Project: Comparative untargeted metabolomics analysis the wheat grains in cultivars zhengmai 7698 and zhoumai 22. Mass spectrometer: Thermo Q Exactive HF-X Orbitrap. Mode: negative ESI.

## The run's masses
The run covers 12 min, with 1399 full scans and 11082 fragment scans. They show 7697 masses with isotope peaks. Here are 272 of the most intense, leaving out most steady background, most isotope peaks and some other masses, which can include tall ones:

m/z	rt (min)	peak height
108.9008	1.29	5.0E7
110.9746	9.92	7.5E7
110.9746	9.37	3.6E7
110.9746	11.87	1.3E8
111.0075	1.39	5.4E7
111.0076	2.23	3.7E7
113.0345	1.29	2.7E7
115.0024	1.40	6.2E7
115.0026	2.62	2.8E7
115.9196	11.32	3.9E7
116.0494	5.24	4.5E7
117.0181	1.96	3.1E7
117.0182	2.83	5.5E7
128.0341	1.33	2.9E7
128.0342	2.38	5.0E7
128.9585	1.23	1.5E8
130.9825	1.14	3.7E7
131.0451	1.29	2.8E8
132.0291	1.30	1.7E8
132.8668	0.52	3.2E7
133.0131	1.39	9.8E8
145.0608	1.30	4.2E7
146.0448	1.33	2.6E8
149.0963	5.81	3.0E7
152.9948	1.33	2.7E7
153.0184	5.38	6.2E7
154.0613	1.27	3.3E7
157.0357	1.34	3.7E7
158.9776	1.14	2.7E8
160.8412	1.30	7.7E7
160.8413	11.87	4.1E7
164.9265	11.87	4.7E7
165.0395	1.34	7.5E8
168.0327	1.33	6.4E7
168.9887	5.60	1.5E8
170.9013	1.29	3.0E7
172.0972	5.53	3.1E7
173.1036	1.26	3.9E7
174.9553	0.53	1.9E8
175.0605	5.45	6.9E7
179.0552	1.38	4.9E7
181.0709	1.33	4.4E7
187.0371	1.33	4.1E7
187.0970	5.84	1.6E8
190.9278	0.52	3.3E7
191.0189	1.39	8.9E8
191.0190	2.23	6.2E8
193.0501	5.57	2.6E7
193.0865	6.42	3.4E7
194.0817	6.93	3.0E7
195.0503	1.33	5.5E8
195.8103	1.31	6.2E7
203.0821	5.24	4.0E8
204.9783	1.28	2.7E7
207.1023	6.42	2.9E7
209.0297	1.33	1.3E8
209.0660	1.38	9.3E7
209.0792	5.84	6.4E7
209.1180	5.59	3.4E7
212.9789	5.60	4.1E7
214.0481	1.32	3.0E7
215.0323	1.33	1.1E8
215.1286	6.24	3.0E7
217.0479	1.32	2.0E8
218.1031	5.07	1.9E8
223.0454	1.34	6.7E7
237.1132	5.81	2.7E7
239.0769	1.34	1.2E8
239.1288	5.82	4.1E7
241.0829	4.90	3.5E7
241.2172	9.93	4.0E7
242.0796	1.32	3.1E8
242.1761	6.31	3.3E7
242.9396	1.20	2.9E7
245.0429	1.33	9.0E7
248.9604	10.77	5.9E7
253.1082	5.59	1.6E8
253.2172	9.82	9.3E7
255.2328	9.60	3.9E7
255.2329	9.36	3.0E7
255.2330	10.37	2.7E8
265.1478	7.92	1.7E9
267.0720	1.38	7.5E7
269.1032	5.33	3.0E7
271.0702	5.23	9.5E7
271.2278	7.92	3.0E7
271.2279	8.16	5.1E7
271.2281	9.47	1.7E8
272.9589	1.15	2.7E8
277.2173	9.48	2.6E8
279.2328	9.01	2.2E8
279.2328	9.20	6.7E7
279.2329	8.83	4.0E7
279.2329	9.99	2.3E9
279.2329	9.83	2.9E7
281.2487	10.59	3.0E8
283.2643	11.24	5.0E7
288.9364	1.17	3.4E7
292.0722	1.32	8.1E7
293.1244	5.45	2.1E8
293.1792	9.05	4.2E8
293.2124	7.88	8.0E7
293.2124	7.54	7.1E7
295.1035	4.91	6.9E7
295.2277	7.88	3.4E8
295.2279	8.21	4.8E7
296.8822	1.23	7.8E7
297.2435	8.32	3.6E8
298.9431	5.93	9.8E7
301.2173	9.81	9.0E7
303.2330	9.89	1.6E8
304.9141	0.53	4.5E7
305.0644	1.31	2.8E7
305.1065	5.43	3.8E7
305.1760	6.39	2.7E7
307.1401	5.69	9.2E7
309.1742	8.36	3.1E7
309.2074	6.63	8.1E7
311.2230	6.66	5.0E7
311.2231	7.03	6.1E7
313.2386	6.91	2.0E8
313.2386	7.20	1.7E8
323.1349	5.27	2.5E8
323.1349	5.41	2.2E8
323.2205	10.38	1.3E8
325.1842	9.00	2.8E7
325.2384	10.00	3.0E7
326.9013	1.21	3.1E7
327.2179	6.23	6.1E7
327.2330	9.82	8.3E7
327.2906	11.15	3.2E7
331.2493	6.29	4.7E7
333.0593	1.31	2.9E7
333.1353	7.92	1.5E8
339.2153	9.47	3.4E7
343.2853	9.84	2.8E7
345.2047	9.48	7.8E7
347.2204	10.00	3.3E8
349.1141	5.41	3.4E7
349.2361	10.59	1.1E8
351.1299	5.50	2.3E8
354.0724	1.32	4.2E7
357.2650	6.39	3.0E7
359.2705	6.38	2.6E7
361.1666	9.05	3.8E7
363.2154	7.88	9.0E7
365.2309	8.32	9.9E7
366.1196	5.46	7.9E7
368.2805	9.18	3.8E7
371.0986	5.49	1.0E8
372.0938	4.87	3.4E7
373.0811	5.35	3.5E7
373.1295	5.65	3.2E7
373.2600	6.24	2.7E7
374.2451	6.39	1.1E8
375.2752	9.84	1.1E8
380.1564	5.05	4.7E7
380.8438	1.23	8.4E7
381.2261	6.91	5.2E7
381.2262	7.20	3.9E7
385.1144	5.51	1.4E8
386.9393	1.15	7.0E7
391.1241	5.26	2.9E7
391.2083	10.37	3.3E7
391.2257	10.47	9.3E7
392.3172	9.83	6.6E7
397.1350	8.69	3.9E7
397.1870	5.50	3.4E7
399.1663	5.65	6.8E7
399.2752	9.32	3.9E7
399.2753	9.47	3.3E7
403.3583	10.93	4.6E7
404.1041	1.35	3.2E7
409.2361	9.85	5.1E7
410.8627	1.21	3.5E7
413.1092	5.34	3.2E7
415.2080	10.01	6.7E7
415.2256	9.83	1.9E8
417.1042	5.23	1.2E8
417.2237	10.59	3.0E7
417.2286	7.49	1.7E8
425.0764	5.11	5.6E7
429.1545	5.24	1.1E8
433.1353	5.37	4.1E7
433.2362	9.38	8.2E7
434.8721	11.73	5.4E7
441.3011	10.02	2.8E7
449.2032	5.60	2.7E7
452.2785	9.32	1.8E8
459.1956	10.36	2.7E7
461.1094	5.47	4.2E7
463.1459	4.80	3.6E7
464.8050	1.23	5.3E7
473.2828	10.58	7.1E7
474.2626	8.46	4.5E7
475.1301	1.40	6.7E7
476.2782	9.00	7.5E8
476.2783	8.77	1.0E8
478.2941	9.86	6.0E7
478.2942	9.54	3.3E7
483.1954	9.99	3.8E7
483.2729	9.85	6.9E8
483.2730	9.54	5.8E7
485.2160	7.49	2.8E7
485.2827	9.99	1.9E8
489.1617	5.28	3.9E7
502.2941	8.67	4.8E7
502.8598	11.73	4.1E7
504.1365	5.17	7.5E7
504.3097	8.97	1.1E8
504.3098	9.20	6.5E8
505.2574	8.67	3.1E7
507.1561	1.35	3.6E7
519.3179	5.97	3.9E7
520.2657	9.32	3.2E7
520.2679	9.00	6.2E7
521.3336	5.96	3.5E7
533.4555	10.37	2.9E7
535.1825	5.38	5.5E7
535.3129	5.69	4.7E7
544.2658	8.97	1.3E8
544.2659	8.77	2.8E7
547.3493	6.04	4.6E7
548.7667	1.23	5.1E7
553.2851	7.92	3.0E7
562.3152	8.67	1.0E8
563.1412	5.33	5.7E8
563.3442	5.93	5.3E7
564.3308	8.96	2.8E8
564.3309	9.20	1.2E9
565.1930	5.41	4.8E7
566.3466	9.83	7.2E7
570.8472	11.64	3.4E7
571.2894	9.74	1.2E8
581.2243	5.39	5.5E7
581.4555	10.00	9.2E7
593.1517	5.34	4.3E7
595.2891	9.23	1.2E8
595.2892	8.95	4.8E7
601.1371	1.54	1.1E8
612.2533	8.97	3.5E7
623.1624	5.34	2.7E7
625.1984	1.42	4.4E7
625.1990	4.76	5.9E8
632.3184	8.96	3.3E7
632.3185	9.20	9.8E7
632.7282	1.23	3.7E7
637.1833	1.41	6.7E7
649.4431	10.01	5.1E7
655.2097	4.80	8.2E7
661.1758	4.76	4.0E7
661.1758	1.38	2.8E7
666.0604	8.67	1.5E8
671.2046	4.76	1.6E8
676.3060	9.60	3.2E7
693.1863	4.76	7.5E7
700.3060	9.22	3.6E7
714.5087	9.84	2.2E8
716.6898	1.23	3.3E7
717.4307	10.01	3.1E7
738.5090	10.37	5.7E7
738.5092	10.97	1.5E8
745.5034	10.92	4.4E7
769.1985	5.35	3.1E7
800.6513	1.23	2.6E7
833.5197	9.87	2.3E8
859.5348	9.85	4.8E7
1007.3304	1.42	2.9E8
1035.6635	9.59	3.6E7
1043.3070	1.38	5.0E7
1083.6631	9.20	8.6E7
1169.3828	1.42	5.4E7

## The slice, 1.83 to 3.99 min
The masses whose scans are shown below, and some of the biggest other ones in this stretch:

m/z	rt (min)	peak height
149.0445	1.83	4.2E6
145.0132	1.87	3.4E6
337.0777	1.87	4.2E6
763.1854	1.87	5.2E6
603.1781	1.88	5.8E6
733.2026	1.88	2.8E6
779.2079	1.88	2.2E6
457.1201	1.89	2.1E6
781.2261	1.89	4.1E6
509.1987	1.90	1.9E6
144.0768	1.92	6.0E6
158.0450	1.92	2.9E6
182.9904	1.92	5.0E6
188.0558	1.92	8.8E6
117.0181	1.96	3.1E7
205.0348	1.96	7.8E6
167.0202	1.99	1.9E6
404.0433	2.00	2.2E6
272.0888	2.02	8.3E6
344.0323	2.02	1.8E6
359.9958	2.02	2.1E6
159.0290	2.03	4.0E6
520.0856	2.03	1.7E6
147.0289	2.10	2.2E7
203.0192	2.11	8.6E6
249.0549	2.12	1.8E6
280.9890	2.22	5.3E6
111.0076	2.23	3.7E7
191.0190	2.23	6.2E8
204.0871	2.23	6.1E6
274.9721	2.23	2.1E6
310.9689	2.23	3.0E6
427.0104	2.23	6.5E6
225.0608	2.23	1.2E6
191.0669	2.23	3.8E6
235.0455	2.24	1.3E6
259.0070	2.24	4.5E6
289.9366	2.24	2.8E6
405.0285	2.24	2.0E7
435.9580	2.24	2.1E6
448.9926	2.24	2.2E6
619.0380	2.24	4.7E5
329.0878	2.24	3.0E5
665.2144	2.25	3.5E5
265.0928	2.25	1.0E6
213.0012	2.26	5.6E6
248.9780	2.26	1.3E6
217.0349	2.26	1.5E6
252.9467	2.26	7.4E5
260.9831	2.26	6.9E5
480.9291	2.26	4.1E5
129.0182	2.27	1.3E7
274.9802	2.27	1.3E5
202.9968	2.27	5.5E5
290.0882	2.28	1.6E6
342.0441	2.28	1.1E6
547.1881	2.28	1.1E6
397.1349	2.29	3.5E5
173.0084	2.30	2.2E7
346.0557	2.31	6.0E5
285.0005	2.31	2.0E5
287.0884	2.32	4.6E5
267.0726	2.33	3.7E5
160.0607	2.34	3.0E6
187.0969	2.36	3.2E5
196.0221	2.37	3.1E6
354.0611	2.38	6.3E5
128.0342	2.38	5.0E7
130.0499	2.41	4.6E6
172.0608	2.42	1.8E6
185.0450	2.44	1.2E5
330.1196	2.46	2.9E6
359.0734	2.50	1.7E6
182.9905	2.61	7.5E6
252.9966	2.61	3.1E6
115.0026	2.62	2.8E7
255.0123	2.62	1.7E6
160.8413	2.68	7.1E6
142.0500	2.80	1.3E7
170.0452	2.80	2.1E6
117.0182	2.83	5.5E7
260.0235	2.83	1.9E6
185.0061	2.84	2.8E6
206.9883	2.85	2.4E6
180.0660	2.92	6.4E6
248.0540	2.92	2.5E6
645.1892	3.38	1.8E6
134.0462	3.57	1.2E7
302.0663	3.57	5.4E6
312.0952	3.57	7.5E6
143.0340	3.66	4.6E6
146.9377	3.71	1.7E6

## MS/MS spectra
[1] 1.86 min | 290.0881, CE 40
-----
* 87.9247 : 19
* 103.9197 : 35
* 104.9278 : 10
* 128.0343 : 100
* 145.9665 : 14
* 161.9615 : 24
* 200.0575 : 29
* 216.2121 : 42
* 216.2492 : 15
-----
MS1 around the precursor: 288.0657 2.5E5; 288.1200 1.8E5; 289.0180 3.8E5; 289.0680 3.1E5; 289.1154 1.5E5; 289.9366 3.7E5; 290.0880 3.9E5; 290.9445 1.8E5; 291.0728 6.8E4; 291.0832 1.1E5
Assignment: Best ion formula, uncertain: C11H16NO8-.

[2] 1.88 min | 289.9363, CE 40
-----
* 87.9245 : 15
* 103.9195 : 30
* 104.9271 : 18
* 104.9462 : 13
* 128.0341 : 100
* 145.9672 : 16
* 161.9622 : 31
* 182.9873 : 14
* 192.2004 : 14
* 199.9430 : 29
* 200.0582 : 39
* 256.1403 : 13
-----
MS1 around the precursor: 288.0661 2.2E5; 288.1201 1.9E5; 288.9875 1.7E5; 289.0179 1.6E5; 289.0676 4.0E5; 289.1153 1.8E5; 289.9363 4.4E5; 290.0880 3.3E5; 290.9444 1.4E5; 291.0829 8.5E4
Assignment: Reads as inorganic or metal-containing ion.

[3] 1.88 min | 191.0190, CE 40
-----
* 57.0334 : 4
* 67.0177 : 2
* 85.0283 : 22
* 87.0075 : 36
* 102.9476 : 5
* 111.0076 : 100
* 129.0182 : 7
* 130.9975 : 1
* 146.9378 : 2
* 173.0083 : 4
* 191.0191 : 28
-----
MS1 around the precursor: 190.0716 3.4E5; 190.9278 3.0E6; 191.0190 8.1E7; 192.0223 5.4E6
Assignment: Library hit: Citric acid; C6H8O7; [M-H]-; O=C(O)CC(O)(CC(=O)O)C(=O)O. Regioisomers cannot be ruled out by MS2.
Peak assignments:
  57.0334: C3H5O- (C3H2O6 lost)
  85.0283: C4H5O2- (C2H2O5 lost)
  87.0075: C3H3O3- (C3H4O4 lost)
  111.0076: C5H3O3- (CH4O4 lost)
  129.0182: C5H5O4- (CH2O3 lost)
  130.9975: C4H3O5- (piece *C(O)(CC(=O)O)C(=O)O)
  173.0083: C6H5O6- (H2O lost)
  191.0191: C6H7O7- precursor

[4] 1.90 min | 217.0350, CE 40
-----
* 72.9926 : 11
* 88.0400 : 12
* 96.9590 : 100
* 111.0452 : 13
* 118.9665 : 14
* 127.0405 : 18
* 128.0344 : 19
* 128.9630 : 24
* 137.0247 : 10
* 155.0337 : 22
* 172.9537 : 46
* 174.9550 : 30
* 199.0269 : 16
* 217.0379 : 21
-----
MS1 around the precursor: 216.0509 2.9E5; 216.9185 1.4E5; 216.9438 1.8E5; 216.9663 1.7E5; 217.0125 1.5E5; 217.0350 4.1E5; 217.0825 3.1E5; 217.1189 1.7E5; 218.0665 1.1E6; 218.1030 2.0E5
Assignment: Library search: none. Formula: undetermined. The spectrum may be mixed.

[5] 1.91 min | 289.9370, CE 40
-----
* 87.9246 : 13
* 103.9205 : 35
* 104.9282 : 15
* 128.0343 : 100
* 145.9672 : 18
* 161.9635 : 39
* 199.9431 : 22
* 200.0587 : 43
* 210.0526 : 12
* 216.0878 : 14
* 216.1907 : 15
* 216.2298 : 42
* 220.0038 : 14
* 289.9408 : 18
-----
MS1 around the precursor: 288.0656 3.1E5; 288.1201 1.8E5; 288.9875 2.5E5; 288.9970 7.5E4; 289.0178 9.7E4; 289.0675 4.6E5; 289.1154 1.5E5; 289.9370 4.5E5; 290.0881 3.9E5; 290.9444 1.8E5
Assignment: Reads as inorganic or metal-containing ion.

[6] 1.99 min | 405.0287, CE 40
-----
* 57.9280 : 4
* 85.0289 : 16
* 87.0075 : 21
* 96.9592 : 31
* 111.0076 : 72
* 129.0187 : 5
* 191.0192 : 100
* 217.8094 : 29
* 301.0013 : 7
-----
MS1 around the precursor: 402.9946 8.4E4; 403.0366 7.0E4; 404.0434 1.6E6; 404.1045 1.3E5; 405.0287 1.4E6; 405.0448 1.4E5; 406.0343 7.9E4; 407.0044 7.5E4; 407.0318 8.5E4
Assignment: Comes out with scan 3, and the two masses fit one molecule, C6H8O7, as [M-H]- there and [2M+Na-2H]- here. From this scan alone: Ion C18H13O9S-; neutral C18H14O9S, RDBE 12; structure open.
Peak assignments:
  85.0289: C4H5O2-
  87.0075: C3H3O3-
  96.9592: HO4S-
  111.0076: C5H3O3-
  129.0187: C5H5O4-
  191.0192: C6H7O7-
  301.0013: C11H9O8S- (C7H4O lost)

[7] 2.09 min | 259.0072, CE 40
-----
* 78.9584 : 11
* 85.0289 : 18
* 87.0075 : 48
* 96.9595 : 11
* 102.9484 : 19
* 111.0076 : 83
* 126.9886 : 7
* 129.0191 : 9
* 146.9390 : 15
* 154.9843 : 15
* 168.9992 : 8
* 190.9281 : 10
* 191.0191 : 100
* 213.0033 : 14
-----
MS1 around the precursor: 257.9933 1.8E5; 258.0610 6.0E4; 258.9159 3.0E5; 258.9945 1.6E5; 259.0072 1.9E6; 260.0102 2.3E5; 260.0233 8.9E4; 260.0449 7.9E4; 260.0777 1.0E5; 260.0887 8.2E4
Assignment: This mass peaks at the same time as that of scan 3, and the two masses fit one molecule, C6H8O7, as [M-H]- there and [M-H+HCOONa]- here. That would make the ion C7H8NaO9-.
Peak assignments:
  85.0289: C4H5O2- (C3H3NaO7 lost)
  87.0075: C3H3O3- (C4H5NaO6 lost)
  111.0076: C5H3O3- (C2H5NaO6 lost)
  129.0191: C5H5O4- (C2H3NaO5 lost)
  191.0191: C6H7O7- (CHNaO2 lost)

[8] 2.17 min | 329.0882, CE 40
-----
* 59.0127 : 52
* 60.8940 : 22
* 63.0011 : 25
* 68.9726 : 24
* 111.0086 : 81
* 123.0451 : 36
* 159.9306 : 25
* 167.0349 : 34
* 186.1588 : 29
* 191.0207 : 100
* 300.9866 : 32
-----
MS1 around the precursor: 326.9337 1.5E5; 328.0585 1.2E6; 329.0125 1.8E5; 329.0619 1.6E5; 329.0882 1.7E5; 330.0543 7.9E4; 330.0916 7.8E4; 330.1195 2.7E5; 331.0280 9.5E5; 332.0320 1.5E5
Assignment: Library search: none. Formula: undetermined. Losses from the precursor: C6H10O5 to 167.0349. The spectrum may be mixed.

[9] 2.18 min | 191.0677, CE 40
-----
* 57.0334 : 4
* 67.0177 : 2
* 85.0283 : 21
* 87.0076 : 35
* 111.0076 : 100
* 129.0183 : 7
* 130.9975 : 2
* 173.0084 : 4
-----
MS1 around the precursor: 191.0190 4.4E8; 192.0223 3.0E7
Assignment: Best ion formula, uncertain: C6H11N2O5-. The spectrum may be mixed.
Peak assignments:
  85.0283: C4H5O2- (C2H6N2O3 lost)
  87.0076: C3H3O3- (C3H8N2O2 lost)
  111.0076: C5H3O3-
  129.0183: C5H5O4- (CH6N2O lost)

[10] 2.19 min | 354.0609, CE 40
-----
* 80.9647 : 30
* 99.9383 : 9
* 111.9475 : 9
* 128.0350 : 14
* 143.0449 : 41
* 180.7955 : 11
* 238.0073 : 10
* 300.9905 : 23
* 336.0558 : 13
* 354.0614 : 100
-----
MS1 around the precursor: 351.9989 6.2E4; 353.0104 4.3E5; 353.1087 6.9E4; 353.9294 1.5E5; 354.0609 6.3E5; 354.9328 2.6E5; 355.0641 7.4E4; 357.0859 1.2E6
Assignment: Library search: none. Formula: undetermined.

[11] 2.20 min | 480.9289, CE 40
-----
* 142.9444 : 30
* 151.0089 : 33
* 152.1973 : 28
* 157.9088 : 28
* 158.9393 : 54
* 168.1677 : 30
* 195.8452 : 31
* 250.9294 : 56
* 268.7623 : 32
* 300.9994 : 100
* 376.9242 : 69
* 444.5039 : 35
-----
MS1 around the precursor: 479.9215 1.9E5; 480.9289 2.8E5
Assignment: Reads as inorganic or metal-containing ion.

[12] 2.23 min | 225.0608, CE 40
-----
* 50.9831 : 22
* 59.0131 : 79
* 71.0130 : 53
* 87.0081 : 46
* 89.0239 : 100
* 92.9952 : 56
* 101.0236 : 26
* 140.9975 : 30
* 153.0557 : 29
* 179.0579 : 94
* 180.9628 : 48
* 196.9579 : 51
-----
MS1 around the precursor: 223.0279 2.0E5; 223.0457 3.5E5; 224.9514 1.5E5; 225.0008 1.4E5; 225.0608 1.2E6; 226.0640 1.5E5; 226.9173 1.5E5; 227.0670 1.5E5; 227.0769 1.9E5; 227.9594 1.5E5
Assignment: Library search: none. Formula: undetermined.

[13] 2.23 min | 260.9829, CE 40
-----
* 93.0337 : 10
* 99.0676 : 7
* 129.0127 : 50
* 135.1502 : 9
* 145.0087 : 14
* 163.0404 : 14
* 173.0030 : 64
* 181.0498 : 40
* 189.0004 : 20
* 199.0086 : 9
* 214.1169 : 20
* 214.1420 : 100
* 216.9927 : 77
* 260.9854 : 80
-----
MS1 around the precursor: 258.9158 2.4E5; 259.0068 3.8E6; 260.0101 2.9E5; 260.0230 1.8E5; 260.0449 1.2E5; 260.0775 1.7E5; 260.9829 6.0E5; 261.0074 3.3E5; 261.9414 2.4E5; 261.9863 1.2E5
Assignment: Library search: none. Formula: undetermined. Losses from the precursor: CO2 to 216.9927.

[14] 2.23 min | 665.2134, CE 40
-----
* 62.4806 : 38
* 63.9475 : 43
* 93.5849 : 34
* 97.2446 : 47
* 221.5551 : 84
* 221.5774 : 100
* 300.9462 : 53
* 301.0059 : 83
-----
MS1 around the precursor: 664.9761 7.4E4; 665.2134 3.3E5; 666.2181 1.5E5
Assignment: Best ion formula, uncertain: C24H41O21-. This scan alone may not settle the call. Much of the strong signal is not assigned to this ion.

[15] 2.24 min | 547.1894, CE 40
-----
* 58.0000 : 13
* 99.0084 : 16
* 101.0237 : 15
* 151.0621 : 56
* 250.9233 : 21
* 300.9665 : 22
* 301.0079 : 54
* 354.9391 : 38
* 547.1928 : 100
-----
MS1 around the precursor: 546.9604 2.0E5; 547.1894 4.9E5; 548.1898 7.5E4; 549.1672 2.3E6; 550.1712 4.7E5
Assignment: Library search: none. Formula: undetermined.

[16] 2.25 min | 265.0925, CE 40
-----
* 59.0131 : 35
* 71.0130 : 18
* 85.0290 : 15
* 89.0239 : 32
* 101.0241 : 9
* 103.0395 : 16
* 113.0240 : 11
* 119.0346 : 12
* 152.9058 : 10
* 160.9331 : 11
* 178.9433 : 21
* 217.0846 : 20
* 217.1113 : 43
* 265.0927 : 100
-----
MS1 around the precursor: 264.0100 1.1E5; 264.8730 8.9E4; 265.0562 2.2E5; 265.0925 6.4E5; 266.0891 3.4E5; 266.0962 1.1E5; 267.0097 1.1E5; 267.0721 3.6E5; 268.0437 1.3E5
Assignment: Composition C10H17O8-; not identified further. This scan alone may not settle the call.
Peak assignments:
  59.0131: C2H3O2-
  71.0130: C3H3O2- (C7H14O6 lost)
  85.0290: C4H5O2- (C6H12O6 lost)
  89.0239: C3H5O3- (C7H12O5 lost)
  101.0241: C4H5O3- (C6H12O5 lost)
  103.0395: C4H7O3- (C6H10O5 lost)
  113.0240: C5H5O3- (C5H12O5 lost)
  119.0346: C4H7O4- (C6H10O4 lost)
  265.0927: C10H17O8- precursor

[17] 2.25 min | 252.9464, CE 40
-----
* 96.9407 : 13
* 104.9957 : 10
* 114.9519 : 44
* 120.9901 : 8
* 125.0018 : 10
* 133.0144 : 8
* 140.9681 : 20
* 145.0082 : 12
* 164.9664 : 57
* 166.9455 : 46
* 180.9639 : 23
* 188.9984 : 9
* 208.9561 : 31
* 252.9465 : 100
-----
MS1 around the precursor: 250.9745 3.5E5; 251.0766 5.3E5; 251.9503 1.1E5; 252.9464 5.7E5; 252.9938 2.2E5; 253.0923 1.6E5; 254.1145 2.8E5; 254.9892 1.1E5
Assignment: Reads as inorganic or metal-containing ion.

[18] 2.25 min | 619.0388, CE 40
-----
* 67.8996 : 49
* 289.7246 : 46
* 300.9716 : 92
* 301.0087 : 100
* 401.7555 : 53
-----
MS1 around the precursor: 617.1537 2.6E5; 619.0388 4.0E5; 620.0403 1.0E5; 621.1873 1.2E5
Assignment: Reads as inorganic or metal-containing ion.

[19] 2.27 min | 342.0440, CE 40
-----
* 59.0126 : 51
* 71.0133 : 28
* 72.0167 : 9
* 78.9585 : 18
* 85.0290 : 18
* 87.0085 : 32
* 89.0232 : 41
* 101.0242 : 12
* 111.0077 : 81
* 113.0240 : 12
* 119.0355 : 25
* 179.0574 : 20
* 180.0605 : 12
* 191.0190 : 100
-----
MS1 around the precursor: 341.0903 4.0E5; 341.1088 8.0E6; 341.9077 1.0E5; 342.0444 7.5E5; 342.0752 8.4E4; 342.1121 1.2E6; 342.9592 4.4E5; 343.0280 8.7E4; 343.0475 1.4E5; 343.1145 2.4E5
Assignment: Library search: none. Formula: undetermined. The spectrum may be mixed.

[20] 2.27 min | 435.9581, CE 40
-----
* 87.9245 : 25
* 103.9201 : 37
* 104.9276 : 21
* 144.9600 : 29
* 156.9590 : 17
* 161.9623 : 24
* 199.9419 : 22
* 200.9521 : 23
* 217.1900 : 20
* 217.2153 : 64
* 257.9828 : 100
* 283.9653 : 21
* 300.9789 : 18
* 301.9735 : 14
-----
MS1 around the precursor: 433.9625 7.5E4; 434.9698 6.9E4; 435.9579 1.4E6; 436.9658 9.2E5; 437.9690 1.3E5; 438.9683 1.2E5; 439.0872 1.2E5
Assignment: Reads as inorganic or metal-containing ion.

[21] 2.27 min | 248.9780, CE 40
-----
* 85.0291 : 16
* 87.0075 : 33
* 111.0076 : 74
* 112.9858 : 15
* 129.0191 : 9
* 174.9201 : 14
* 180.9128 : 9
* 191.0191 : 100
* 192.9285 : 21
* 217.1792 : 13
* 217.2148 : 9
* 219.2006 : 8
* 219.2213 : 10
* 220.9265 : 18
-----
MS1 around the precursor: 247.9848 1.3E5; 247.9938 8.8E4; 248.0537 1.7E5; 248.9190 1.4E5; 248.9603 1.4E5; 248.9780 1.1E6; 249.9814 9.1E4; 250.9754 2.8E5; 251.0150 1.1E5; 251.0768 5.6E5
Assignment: Reads as inorganic or metal-containing ion. This scan alone may not settle the call.

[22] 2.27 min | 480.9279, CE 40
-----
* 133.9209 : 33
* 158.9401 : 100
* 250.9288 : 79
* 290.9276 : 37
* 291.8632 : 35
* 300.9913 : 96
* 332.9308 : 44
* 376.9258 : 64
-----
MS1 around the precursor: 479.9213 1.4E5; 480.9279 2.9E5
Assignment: Reads as inorganic or metal-containing ion.

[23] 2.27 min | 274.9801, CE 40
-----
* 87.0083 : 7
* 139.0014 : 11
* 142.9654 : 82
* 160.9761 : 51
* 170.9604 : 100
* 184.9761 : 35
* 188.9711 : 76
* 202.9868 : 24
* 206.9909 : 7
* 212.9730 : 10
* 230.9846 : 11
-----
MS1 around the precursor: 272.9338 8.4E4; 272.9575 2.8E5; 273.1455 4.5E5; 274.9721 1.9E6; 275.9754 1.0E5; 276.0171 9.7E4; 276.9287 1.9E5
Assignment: Reads as inorganic or metal-containing ion. The spectrum may be mixed.

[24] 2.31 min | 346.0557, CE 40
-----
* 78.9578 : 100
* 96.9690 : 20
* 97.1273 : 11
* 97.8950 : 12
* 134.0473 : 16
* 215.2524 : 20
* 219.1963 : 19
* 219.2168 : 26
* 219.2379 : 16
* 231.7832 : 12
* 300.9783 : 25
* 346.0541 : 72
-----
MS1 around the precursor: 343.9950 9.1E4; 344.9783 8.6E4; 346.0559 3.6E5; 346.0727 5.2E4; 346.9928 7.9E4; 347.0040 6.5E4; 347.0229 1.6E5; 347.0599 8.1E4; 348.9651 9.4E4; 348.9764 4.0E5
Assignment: [M-H]- of C10H14N5O7P; a weak lead is adenosine 5'-monophosphate, Nc1ncnc2c1ncn2C1OC(COP(=O)(O)O)C(O)C1O or something close to it.

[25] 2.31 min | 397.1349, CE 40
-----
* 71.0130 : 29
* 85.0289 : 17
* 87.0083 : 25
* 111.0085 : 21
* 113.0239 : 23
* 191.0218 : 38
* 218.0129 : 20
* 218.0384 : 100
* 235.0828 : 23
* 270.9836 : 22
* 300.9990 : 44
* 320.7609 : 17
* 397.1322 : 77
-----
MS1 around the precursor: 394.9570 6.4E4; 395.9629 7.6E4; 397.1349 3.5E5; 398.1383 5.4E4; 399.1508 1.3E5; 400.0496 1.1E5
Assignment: Best ion formula, uncertain: C15H25O12-.

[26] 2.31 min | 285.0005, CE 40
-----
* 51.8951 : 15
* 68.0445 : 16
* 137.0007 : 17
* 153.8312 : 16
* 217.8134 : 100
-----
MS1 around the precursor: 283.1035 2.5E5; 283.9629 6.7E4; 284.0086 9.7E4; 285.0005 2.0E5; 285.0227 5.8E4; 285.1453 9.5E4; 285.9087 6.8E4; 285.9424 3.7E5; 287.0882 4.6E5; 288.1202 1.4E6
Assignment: Reads as inorganic or metal-containing ion.

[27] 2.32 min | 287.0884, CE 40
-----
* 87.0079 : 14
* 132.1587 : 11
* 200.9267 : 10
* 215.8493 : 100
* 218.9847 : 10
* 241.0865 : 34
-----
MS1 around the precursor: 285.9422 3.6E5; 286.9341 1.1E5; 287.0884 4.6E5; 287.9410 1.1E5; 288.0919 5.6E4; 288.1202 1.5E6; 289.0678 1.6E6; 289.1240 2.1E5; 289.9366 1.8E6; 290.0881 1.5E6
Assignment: Best ion formula, uncertain: C11H15N2O7-. This scan alone may not settle the call. Much of the strong signal is not assigned to this ion.

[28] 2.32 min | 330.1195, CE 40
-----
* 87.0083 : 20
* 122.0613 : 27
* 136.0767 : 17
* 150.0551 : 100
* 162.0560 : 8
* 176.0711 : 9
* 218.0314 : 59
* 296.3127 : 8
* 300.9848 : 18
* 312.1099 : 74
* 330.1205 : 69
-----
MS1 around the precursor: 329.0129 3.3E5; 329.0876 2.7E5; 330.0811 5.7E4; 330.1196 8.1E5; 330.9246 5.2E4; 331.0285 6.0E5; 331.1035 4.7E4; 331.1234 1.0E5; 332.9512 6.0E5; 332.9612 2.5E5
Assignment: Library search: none. Formula: undetermined. Losses from the precursor: C6H12O6 to 150.0551.

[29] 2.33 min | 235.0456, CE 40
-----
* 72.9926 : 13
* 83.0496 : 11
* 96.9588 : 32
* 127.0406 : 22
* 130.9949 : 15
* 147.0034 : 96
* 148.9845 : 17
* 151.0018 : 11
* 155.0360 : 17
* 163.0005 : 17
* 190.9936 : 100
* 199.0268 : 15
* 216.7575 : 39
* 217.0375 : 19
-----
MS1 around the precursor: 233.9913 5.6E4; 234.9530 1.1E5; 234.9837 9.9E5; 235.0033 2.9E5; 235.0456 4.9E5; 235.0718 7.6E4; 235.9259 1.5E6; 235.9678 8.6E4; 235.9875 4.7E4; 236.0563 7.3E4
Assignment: Best ion formula, uncertain: C8H11O8-. Much of the strong signal is not assigned to this ion. The spectrum may be mixed.

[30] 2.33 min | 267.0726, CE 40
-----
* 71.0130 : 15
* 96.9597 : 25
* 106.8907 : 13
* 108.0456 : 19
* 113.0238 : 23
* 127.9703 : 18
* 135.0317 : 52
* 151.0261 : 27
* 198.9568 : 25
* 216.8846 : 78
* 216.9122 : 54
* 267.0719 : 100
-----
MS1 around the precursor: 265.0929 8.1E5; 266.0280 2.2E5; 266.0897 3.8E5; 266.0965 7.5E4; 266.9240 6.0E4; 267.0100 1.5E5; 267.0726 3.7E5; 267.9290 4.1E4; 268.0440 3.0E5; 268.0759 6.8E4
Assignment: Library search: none. Formula: undetermined.

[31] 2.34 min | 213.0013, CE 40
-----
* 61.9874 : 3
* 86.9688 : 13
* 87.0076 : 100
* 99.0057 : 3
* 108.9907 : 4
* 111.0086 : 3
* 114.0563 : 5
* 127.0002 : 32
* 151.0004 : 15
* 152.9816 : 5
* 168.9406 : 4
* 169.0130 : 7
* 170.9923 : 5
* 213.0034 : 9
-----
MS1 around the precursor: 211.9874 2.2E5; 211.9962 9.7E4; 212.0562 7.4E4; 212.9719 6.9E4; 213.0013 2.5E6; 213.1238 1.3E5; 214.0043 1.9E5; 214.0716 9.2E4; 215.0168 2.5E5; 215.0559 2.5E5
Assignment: This mass peaks at the same time as that of scan 3, and the two masses fit one molecule, C6H8O7, as [M-H]- there and [M+Na-2H]- here. Likely Citric acid, O=C(O)CC(O)(CC(=O)O)C(=O)O (C6H8O7, [M+Na-2H]-). Class: Carboxylic acids and derivatives. Another ion of the same compound would help confirm this.
Peak assignments:
  87.0076: C3H3O3- (C3H3NaO4 lost)
  127.0002: C3H4NaO4- (C3H2O3 lost)
  151.0004: C5H4NaO4- (CH2O3 lost)

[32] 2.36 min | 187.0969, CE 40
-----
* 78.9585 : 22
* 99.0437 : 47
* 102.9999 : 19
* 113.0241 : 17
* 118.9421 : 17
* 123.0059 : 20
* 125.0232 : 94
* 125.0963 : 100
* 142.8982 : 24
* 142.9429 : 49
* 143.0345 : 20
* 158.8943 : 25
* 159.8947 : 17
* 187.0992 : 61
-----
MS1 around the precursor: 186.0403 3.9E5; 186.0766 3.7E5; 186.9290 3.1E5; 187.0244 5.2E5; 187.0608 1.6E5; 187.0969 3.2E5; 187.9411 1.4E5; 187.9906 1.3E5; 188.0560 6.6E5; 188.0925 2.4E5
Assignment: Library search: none. Formula: undetermined. The spectrum may be mixed.

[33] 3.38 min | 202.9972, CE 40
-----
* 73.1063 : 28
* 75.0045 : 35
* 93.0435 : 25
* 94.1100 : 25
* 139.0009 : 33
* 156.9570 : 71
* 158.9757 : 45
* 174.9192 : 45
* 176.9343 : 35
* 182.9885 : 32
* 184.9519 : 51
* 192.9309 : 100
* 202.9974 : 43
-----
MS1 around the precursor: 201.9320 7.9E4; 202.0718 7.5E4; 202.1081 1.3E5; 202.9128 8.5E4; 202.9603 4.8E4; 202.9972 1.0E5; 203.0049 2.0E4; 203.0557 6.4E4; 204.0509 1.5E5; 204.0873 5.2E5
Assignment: Reads as inorganic or metal-containing ion. The spectrum may be mixed.

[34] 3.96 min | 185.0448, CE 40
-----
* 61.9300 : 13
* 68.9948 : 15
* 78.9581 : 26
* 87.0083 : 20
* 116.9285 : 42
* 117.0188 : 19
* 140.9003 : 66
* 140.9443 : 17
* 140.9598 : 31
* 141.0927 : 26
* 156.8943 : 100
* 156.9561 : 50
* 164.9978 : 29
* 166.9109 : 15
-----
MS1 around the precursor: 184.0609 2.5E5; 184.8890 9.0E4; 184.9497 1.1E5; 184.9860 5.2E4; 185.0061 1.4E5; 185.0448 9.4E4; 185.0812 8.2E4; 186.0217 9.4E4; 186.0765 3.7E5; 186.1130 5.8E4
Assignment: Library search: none. Formula: undetermined. The spectrum may be mixed.

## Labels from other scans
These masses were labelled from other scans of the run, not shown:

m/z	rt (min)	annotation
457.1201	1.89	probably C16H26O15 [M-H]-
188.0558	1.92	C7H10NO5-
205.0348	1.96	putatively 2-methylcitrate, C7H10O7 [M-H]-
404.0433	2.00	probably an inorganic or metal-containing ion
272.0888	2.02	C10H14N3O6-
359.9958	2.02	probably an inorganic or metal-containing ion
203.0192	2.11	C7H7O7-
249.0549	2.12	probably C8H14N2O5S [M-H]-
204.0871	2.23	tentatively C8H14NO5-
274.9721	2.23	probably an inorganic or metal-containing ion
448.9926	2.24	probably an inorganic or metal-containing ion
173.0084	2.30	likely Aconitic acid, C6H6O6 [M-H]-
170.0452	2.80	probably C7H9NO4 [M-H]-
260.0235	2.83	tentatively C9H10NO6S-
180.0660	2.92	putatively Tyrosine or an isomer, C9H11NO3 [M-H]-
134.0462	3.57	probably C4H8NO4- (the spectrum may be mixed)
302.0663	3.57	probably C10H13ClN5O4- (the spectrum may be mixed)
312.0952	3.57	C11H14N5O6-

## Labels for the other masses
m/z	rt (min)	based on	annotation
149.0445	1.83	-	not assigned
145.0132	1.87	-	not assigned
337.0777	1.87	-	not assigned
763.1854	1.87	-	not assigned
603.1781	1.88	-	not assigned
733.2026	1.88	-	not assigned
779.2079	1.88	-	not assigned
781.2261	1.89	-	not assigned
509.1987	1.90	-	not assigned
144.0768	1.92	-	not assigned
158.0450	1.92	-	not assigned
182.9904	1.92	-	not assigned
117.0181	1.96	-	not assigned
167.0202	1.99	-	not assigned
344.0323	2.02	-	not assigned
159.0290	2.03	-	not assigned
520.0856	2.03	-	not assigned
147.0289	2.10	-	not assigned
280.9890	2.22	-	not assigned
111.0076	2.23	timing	probably an in-source fragment of the molecule that gives 191.0190 (putatively Citric acid)
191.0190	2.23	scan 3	putatively Citric acid, C6H8O7 [M-H]-
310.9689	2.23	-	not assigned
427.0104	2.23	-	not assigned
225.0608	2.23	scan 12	not assigned
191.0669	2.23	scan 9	tentatively C6H11N2O5- (the spectrum may be mixed)
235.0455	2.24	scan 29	tentatively C8H11O8- (the spectrum may be mixed)
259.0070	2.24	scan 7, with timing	probably [M-H+HCOONa]- of the molecule that gives 191.0190 (putatively Citric acid)
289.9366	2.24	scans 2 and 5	probably an inorganic or metal-containing ion
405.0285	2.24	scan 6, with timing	C18H13O9S-, though it may just be [2M+Na-2H]- of the molecule that gives 191.0190 (putatively Citric acid)
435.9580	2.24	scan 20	probably an inorganic or metal-containing ion
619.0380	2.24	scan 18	probably an inorganic or metal-containing ion
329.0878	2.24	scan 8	not assigned
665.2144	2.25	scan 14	tentatively C24H41O21- (the spectrum may be mixed)
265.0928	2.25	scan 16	probably C10H17O8-
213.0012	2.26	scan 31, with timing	probably [M+Na-2H]- of the molecule that gives 191.0190 (putatively Citric acid)
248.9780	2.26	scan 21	probably an inorganic or metal-containing ion
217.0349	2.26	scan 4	not assigned
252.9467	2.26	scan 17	probably an inorganic or metal-containing ion
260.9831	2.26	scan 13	not assigned
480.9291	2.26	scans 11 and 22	probably an inorganic or metal-containing ion
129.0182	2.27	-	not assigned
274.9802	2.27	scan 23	probably an inorganic or metal-containing ion
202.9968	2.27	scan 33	probably an inorganic or metal-containing ion
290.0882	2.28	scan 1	tentatively C11H16NO8-
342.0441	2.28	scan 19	not assigned
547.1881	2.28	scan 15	not assigned
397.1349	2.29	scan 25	tentatively C15H25O12-
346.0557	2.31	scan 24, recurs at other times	tentatively adenosine 5'-monophosphate or an isomer, C10H14N5O7P [M-H]- (perhaps background, or a peak's tail)
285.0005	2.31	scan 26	probably an inorganic or metal-containing ion
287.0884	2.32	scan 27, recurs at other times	tentatively C11H15N2O7- (the spectrum may be mixed) (perhaps background, or a peak's tail)
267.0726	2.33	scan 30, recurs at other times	not assigned (perhaps background, or a peak's tail)
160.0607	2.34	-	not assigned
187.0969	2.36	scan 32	not assigned
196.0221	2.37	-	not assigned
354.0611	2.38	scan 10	not assigned
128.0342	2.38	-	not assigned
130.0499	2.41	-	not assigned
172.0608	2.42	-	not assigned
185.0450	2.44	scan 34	not assigned
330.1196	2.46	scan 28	not assigned
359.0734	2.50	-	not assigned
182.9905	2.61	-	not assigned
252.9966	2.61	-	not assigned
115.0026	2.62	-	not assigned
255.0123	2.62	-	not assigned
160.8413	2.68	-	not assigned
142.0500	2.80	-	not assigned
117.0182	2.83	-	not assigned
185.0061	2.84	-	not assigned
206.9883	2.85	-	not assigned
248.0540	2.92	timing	probably [M-H+HCOONa]- of the molecule that gives 180.0660 (putatively Tyrosine or an isomer)
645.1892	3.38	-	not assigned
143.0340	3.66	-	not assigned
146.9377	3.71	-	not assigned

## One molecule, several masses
- At 2.23 min, 4 masses probably come from one molecule, putatively Citric acid (C6H8O7): 191.0190 [M-H]-, 213.0012 [M+Na-2H]-, 259.0070 [M-H+HCOONa]- and 111.0076 fragment.
- At 2.92 min, 2 masses probably come from one molecule, putatively Tyrosine or an isomer (C9H11NO3): 180.0660 [M-H]- and 248.0540 [M-H+HCOONa]-.